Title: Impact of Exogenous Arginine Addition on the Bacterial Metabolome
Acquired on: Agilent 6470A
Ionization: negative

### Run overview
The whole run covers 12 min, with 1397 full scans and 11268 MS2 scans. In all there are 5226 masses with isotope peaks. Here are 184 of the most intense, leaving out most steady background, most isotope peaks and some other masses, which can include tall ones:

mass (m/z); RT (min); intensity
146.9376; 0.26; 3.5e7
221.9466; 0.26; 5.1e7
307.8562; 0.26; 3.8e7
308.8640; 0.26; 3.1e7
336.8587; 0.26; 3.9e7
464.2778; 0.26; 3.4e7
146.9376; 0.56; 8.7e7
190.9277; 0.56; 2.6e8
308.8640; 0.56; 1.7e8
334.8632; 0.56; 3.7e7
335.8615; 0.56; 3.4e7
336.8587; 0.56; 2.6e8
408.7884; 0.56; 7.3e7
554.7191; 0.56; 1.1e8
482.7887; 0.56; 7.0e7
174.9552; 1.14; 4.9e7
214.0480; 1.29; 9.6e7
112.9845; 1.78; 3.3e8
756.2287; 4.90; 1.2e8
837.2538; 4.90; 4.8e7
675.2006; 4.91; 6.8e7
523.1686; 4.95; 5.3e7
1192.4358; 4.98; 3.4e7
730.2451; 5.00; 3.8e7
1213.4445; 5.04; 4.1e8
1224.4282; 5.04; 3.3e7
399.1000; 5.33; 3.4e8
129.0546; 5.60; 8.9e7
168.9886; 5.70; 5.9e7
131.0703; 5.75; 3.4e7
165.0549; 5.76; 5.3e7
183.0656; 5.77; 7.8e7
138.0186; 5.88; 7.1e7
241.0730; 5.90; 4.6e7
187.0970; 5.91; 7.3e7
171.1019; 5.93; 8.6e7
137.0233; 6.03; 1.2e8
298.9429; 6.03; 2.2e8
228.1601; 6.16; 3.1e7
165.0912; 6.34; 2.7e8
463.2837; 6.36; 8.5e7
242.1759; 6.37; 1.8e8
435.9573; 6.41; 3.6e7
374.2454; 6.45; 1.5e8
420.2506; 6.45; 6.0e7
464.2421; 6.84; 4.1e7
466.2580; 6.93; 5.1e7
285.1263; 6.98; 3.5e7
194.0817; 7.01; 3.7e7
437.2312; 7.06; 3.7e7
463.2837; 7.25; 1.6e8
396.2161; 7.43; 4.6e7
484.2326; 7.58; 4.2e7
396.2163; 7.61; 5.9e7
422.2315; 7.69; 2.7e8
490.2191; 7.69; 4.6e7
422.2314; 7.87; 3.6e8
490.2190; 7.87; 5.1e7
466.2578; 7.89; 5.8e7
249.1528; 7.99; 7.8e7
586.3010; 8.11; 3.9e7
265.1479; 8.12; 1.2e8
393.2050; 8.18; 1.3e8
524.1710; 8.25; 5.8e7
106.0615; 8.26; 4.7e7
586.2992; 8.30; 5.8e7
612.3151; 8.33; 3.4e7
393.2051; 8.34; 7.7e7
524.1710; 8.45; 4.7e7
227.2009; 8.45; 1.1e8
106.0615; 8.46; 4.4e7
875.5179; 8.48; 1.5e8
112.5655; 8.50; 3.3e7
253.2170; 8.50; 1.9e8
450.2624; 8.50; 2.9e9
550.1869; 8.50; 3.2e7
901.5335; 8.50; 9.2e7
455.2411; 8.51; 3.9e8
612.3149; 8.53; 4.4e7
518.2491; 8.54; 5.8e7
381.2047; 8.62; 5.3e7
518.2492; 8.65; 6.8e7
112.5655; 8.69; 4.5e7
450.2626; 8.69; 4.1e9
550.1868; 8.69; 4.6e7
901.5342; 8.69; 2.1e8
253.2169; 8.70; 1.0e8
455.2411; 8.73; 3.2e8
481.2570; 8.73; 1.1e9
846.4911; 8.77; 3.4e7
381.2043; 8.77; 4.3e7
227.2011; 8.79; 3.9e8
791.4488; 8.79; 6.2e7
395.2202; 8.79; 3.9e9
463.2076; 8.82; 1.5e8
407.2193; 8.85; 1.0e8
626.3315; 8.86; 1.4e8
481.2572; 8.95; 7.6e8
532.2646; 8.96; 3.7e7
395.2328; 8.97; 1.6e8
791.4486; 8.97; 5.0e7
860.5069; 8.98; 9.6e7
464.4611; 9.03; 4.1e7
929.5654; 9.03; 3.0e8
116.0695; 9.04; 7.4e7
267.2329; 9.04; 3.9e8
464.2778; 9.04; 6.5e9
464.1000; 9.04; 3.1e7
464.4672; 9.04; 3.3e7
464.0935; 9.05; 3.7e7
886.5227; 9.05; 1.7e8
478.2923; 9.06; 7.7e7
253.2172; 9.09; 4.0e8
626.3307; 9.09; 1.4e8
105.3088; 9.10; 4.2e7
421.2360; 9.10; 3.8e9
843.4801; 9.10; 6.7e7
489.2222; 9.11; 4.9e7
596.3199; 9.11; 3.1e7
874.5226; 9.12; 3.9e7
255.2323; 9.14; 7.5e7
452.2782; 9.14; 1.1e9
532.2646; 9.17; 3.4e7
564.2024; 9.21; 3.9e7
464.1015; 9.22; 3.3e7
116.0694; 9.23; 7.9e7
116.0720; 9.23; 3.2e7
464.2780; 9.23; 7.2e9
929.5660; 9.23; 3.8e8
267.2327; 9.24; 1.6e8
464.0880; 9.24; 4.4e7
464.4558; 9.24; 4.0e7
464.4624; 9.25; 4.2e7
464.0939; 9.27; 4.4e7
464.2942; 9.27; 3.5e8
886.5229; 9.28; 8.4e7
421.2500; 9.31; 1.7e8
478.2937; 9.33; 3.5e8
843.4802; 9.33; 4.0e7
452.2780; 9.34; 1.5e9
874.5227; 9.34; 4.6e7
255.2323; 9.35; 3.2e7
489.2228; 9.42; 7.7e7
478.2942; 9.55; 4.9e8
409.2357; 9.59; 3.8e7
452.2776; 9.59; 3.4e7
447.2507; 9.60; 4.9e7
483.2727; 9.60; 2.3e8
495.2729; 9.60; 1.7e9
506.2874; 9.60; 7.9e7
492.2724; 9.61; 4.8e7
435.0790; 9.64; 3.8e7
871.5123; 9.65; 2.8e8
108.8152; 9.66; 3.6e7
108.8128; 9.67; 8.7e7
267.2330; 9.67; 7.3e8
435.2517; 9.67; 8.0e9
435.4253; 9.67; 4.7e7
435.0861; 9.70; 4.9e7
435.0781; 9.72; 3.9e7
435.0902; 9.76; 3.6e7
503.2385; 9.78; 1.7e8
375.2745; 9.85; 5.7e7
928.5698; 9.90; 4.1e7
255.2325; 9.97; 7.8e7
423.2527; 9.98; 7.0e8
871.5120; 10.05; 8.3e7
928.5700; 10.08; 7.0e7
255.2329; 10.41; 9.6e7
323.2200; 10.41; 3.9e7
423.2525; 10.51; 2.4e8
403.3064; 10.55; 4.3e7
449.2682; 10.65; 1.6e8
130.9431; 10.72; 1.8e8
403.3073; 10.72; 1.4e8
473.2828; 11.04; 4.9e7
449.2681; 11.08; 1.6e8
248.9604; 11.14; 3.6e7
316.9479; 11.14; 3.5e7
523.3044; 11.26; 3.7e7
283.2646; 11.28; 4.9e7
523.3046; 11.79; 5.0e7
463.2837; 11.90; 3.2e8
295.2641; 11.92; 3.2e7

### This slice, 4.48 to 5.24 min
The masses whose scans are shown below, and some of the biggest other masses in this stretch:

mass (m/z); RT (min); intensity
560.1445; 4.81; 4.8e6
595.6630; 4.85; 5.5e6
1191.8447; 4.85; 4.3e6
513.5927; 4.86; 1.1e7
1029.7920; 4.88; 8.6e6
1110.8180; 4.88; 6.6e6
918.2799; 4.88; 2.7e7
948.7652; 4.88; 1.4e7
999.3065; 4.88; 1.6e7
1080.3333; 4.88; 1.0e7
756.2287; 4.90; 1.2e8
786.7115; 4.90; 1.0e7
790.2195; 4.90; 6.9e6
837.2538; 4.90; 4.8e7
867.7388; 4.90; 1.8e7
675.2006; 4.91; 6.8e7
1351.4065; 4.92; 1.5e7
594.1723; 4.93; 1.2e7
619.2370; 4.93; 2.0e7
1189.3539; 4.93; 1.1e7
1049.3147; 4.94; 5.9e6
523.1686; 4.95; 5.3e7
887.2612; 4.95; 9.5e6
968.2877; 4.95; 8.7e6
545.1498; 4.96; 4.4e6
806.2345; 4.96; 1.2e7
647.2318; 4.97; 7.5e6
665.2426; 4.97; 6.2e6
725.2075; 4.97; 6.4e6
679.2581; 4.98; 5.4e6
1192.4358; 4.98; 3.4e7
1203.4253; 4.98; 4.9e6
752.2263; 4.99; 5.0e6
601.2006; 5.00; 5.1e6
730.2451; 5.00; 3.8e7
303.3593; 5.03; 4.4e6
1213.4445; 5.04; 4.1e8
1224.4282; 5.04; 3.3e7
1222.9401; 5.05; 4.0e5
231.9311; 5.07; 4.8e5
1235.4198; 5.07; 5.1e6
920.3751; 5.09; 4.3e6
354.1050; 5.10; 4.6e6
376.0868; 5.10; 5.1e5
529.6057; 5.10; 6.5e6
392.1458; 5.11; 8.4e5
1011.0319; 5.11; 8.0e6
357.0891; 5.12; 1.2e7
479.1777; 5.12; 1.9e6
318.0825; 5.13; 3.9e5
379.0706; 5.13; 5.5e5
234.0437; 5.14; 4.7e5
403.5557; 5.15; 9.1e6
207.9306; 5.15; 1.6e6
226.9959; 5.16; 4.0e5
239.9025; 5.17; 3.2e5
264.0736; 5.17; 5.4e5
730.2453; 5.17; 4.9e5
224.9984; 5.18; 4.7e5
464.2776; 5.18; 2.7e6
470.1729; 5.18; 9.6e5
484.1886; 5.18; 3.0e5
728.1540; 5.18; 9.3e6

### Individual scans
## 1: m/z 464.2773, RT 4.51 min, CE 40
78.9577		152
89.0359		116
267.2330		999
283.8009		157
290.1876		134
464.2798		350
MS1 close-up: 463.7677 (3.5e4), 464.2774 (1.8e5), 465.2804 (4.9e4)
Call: Probably LPE 17:1, C22H44NO7P, as [M-H]-. (p = 0.85).
Fragment ions: 78.9577: O3P- | 267.2330: C17H31O2- | 290.1876: C14H29NO3P- | 464.2798: C22H43NO7P- (precursor)

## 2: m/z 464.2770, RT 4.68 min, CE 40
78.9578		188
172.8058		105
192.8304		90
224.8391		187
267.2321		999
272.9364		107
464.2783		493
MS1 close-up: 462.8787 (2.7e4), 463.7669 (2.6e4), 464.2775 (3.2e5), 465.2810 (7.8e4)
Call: [M-H]- of LPE 17:1, C22H44NO7P. (p = 0.96).
Fragment ions: 78.9578: O3P- | 267.2321: C17H31O2- | 464.2783: C22H43NO7P- (precursor)

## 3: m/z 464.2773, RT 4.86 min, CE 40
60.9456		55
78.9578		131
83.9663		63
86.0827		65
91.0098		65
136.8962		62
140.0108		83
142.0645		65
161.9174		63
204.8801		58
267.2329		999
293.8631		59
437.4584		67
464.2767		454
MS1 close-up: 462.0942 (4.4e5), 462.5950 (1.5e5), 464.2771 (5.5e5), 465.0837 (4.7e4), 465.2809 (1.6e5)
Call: lysophosphatidylethanolamine; LPE 17:1; C22H44NO7P; [M-H]-.
Fragment ions: 78.9578: O3P- | 140.0108: C2H7NO4P- | 142.0645: C10H8N- | 267.2329: C17H31O2- | 464.2767: C22H43NO7P- (precursor)

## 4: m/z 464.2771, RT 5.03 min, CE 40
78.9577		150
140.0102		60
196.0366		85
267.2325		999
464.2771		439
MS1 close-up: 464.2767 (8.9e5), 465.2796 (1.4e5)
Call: Level 3: LPE 17:1 | C22H44NO7P | [M-H]-.
Fragment ions: 78.9577: O3P- | 140.0102: C2H7NO4P- | 196.0366: C5H11NO5P- | 267.2325: C17H31O2- | 464.2771: C22H43NO7P- (precursor)

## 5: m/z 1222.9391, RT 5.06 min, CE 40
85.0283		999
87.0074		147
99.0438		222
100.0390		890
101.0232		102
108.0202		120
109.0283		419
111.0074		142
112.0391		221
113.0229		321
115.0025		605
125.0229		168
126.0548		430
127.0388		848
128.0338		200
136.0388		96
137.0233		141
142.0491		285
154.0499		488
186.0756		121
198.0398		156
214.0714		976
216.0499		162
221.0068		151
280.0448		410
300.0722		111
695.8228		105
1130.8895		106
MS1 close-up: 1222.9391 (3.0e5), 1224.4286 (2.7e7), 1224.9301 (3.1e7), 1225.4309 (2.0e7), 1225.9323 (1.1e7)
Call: No confident match or formula.

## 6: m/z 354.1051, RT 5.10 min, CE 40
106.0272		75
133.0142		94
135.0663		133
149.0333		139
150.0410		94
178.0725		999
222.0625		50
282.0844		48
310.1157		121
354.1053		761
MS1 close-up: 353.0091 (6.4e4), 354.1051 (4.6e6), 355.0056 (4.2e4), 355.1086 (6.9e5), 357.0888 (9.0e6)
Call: Ion C13H16N5O7-, likely [M-H]- of C13H17N5O7; structure open. (p = 1.00).
Fragment ions: 178.0725: C7H8N5O- | 222.0625: C8H8N5O3- | 310.1157: C12H16N5O5- | 354.1053: C13H16N5O7- (precursor)
Structure candidates for C13H17N5O7 [M-H]-, most likely first: CC(Nc1nc(O)c2ncn(C3OC(CO)C(O)C3O)c2n1)C(=O)O (0.17) | CC(C(=O)O)C12N=CN(C3OC(CO)C(O)C3O)C1=NC(=N)NC2=O (0.03) | something else (0.80)

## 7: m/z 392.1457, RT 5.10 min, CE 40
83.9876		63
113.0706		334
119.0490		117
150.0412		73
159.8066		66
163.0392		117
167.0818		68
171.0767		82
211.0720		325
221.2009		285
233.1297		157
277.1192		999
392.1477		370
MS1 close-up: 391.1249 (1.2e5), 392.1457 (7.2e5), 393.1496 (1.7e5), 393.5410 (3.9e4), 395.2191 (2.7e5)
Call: Ion C18H22N3O7-, likely [M-H]- of C18H23N3O7; structure open. (p = 0.98).
Fragment ions: 113.0706: C5H9N2O- | 119.0490: C8H7O- | 150.0412: C4H8NO5- | 163.0392: C9H7O3- | 167.0818: C8H11N2O2- | 171.0767: C7H11N2O3- | 211.0720: C9H11N2O4- | 233.1297: C13H17N2O2- | 277.1192: C14H17N2O4- | 392.1477: C18H22N3O7- (precursor)
Structure candidates for C18H23N3O7 [M-H]-, most likely first: Asp-Pro-Tyr, NC(CC(=O)O)C(=O)N1CCCC1C(=O)NC(Cc1ccc(O)cc1)C(=O)O (0.44) | something else (0.56)

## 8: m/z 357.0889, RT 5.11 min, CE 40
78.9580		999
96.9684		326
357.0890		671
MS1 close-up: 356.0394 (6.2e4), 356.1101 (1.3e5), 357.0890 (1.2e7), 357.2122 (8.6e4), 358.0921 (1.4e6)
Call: The ion is C11H22N2O7PS-. (p = 0.98).
Fragment ions: 78.9580: O3P- | 96.9684: H2O4P- | 357.0890: C11H22N2O7PS- (precursor)

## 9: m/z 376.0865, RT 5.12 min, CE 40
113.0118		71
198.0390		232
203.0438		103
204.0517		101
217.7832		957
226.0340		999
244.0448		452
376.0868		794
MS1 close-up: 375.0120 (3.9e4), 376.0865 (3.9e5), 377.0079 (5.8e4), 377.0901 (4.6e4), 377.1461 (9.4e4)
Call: Appears at about the same time as scan 6, and the two masses fit one molecule, C13H17N5O7, as [M-H]- there and [M+Na-2H]- here. So this ion is probably C13H15N5NaO7-.

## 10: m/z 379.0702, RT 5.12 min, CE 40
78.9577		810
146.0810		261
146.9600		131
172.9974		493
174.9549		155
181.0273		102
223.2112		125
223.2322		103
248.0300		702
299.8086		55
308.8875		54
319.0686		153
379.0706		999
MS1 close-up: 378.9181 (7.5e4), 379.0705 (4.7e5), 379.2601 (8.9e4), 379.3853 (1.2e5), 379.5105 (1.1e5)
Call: Ion C11H21N2NaO7PS-, likely [M+Na-2H]- of C11H23N2O7PS; structure open. Another ion of the same compound would help confirm this. (p = 0.91).
Fragment ions: 78.9577: O3P- | 146.0810: C6H12NO3- | 379.0706: C11H21N2NaO7PS- (precursor)

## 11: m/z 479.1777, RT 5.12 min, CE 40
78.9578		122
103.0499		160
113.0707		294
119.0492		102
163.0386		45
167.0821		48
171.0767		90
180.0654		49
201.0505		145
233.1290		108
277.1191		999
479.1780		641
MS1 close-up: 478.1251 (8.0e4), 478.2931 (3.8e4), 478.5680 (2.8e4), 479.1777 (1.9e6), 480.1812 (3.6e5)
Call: Ion C21H27N4O9-, likely [M-H]- of C21H28N4O9; structure open. (p = 0.99).
Fragment ions: 103.0499: C3H7N2O2- | 113.0707: C5H9N2O- | 119.0492: C8H7O- | 163.0386: C9H7O3- | 167.0821: C8H11N2O2- | 171.0767: C7H11N2O3- | 180.0654: C9H10NO3- | 201.0505: C7H9N2O5- | 233.1290: C13H17N2O2- | 277.1191: C14H17N2O4- | 479.1780: C21H27N4O9- (precursor)
Structure candidates for C21H28N4O9 [M-H]-, most likely first: NC(CO)C(=O)NC(CC(=O)O)C(=O)N1CCCC1C(=O)NC(Cc1ccc(O)cc1)C(=O)O (in silico) (0.17) | something else (0.83)

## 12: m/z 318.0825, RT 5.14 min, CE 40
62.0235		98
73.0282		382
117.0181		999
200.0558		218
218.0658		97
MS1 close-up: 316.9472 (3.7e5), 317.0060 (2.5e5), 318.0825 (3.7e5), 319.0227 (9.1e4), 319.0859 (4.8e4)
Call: The ion is C12H16NO9-. (p = 0.94).
Fragment ions: 62.0235: CH4NO2- | 73.0282: C3H5O2- | 117.0181: C4H5O4- | 200.0558: C8H10NO5- | 218.0658: C8H12NO6-

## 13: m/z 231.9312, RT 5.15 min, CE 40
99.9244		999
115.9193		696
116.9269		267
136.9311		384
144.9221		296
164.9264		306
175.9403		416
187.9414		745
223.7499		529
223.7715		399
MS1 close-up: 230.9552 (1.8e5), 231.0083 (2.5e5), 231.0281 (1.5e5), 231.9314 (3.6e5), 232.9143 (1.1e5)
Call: Reads as inorganic or metal-containing ion. (p = 0.80)

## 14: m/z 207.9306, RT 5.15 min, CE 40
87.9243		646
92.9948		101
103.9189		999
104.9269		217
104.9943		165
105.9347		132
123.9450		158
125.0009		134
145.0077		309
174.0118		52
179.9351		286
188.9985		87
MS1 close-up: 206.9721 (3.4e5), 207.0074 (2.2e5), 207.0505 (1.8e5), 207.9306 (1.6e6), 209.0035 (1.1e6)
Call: Reads as inorganic or metal-containing ion. (p = 0.80)

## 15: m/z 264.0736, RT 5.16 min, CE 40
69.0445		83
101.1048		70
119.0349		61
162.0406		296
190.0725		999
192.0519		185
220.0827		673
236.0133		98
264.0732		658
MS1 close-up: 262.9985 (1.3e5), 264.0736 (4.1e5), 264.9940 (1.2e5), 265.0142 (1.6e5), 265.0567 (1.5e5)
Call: The ion is C10H10N5O4-. (p = 0.94). Likely class: Pteridines and derivatives.
Fragment ions: 69.0445: C3H5N2- | 162.0406: C6H4N5O- | 190.0725: C8H8N5O- | 192.0519: C7H6N5O2- | 220.0827: C9H10N5O2- | 264.0732: C10H10N5O4- (precursor)

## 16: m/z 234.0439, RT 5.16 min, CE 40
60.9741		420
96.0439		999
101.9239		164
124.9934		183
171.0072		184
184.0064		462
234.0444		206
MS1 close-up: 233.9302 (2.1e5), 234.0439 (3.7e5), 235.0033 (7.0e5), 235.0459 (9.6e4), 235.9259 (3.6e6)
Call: No annotation.

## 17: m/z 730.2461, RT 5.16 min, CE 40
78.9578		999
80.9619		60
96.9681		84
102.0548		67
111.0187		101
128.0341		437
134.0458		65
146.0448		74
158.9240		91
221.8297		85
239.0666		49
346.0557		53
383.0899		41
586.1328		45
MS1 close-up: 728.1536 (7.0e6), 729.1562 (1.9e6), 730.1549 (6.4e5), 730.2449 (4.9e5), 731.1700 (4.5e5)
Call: No annotation. The spectrum may be mixed.

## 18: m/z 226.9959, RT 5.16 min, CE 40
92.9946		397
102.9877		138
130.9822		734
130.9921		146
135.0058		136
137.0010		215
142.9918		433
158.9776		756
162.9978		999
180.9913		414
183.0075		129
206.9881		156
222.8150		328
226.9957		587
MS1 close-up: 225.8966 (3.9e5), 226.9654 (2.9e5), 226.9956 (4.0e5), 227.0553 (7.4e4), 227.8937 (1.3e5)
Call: The ion is C5H2F7O2-. The spectrum may be mixed.

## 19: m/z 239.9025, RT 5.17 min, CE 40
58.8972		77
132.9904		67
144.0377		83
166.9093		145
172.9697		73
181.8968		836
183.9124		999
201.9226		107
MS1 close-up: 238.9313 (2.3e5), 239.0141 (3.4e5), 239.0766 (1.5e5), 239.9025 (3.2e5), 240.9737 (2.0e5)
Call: Reads as inorganic or metal-containing ion. (p = 0.80)

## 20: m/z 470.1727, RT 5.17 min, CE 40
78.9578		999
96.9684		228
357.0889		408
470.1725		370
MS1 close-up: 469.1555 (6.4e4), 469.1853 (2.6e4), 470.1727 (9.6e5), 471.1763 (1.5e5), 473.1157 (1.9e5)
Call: Ranked ion formulas (unconfirmed): C25H29NO6P-, score 0.51. Top candidate: [M-H]- of C25H30NO6P. Assuming C25H29NO6P-: assigned product ions: 357.0889 C19H18O5P-, 96.9684 H2O4P-, 78.9578 O3P-.

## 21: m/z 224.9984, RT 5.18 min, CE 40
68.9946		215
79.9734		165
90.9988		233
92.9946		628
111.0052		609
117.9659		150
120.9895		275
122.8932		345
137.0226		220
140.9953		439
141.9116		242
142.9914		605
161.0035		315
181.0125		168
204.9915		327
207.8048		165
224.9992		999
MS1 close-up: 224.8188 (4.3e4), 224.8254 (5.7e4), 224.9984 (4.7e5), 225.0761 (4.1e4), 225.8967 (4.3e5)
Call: The ion is C5H3F6O3-. (p = 0.94).
Fragment ions: 68.9946: CF3- | 90.9988: C3HF2O- | 92.9946: C3F3- | 111.0052: C3H2F3O- | 120.9895: C4F3O- | 140.9953: C4HF4O- | 142.9914: C4F5- | 161.0035: C4H2F5O- | 204.9915: C5H2F5O3- | 224.9992: C5H3F6O3- (precursor)

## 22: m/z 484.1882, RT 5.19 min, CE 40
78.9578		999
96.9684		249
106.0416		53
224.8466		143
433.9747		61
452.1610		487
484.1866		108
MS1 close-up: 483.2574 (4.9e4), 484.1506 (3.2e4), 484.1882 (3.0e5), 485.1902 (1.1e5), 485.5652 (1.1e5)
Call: Losses from the precursor: CH4O to 452.1610. Ranked ion formulas (unconfirmed): C26H31NO6P-, score 0.49.

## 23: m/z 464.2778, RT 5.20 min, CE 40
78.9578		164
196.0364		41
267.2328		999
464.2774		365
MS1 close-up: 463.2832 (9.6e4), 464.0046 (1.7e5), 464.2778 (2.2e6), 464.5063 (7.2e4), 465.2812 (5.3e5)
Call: [M-H]- of LPE 17:1, C22H44NO7P (rule-based lipid annotation). The chain is known only by its carbons and double bonds.
Fragment ions: 78.9578: O3P- | 196.0364: C5H11NO5P- | 267.2328: C17H31O2- | 464.2774: C22H43NO7P- (precursor)

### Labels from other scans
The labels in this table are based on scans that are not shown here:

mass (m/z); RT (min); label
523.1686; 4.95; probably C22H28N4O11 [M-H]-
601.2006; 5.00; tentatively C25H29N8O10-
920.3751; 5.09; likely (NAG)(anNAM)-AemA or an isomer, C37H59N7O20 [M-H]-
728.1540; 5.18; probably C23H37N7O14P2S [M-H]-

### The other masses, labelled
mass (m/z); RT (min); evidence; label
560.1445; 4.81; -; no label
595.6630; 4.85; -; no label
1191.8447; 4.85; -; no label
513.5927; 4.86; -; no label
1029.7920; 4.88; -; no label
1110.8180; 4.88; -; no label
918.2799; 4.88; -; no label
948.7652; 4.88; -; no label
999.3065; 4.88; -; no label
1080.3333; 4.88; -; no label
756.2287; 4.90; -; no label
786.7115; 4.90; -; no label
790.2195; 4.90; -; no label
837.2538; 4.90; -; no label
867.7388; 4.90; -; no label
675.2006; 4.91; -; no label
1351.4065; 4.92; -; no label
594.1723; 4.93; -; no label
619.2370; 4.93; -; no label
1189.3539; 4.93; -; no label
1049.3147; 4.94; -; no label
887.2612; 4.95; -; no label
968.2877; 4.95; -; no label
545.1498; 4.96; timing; probably [M+Na-2H]- of the molecule that gives 523.1686 (C22H28N4O11)
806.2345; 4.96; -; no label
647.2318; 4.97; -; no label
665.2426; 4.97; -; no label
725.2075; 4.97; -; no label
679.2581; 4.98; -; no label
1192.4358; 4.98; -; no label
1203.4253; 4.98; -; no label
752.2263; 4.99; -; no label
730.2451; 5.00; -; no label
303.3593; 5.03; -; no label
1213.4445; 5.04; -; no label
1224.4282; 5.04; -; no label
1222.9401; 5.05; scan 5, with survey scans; probably an isotope peak of 1222.4363
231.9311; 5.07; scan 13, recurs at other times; probably an inorganic or metal-containing ion (perhaps background, or a peak's tail)
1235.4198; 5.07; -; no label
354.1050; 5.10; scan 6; probably C13H17N5O7 [M-H]-
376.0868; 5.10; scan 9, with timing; probably [M+Na-2H]- of the molecule that gives 354.1050 (C13H17N5O7)
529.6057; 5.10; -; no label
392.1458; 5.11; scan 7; probably C18H23N3O7 [M-H]-
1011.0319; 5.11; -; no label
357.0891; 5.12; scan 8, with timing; probably [M-H]- of the molecule that gives 379.0706 (C11H23N2O7PS)
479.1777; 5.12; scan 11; probably C21H28N4O9 [M-H]-
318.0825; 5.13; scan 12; C12H16NO9-
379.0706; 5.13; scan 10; probably C11H23N2O7PS [M+Na-2H]-
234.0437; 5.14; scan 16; no label
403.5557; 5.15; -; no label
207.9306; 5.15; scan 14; probably an inorganic or metal-containing ion
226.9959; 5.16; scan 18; probably C5H2F7O2- (the spectrum may be mixed)
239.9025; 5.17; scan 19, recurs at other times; probably an inorganic or metal-containing ion (perhaps background, or a peak's tail)
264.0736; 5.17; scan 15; C10H10N5O4-
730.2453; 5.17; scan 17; no label
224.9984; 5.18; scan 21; C5H3F6O3-
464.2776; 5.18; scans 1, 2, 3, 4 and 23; likely LPE 17:1, C22H44NO7P [M-H]-
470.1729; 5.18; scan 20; no label
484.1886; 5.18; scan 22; no label

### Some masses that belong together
- At 4.95 min, 2 masses probably come from one molecule, C22H28N4O11: 523.1686 [M-H]- and 545.1498 [M+Na-2H]-.
- At 5.10 min, 2 masses probably come from one molecule, C13H17N5O7: 354.1050 [M-H]- and 376.0868 [M+Na-2H]-.
- At 5.13 min, 2 masses probably come from one molecule, C11H23N2O7PS: 379.0706 [M+Na-2H]- and 357.0891 [M-H]-.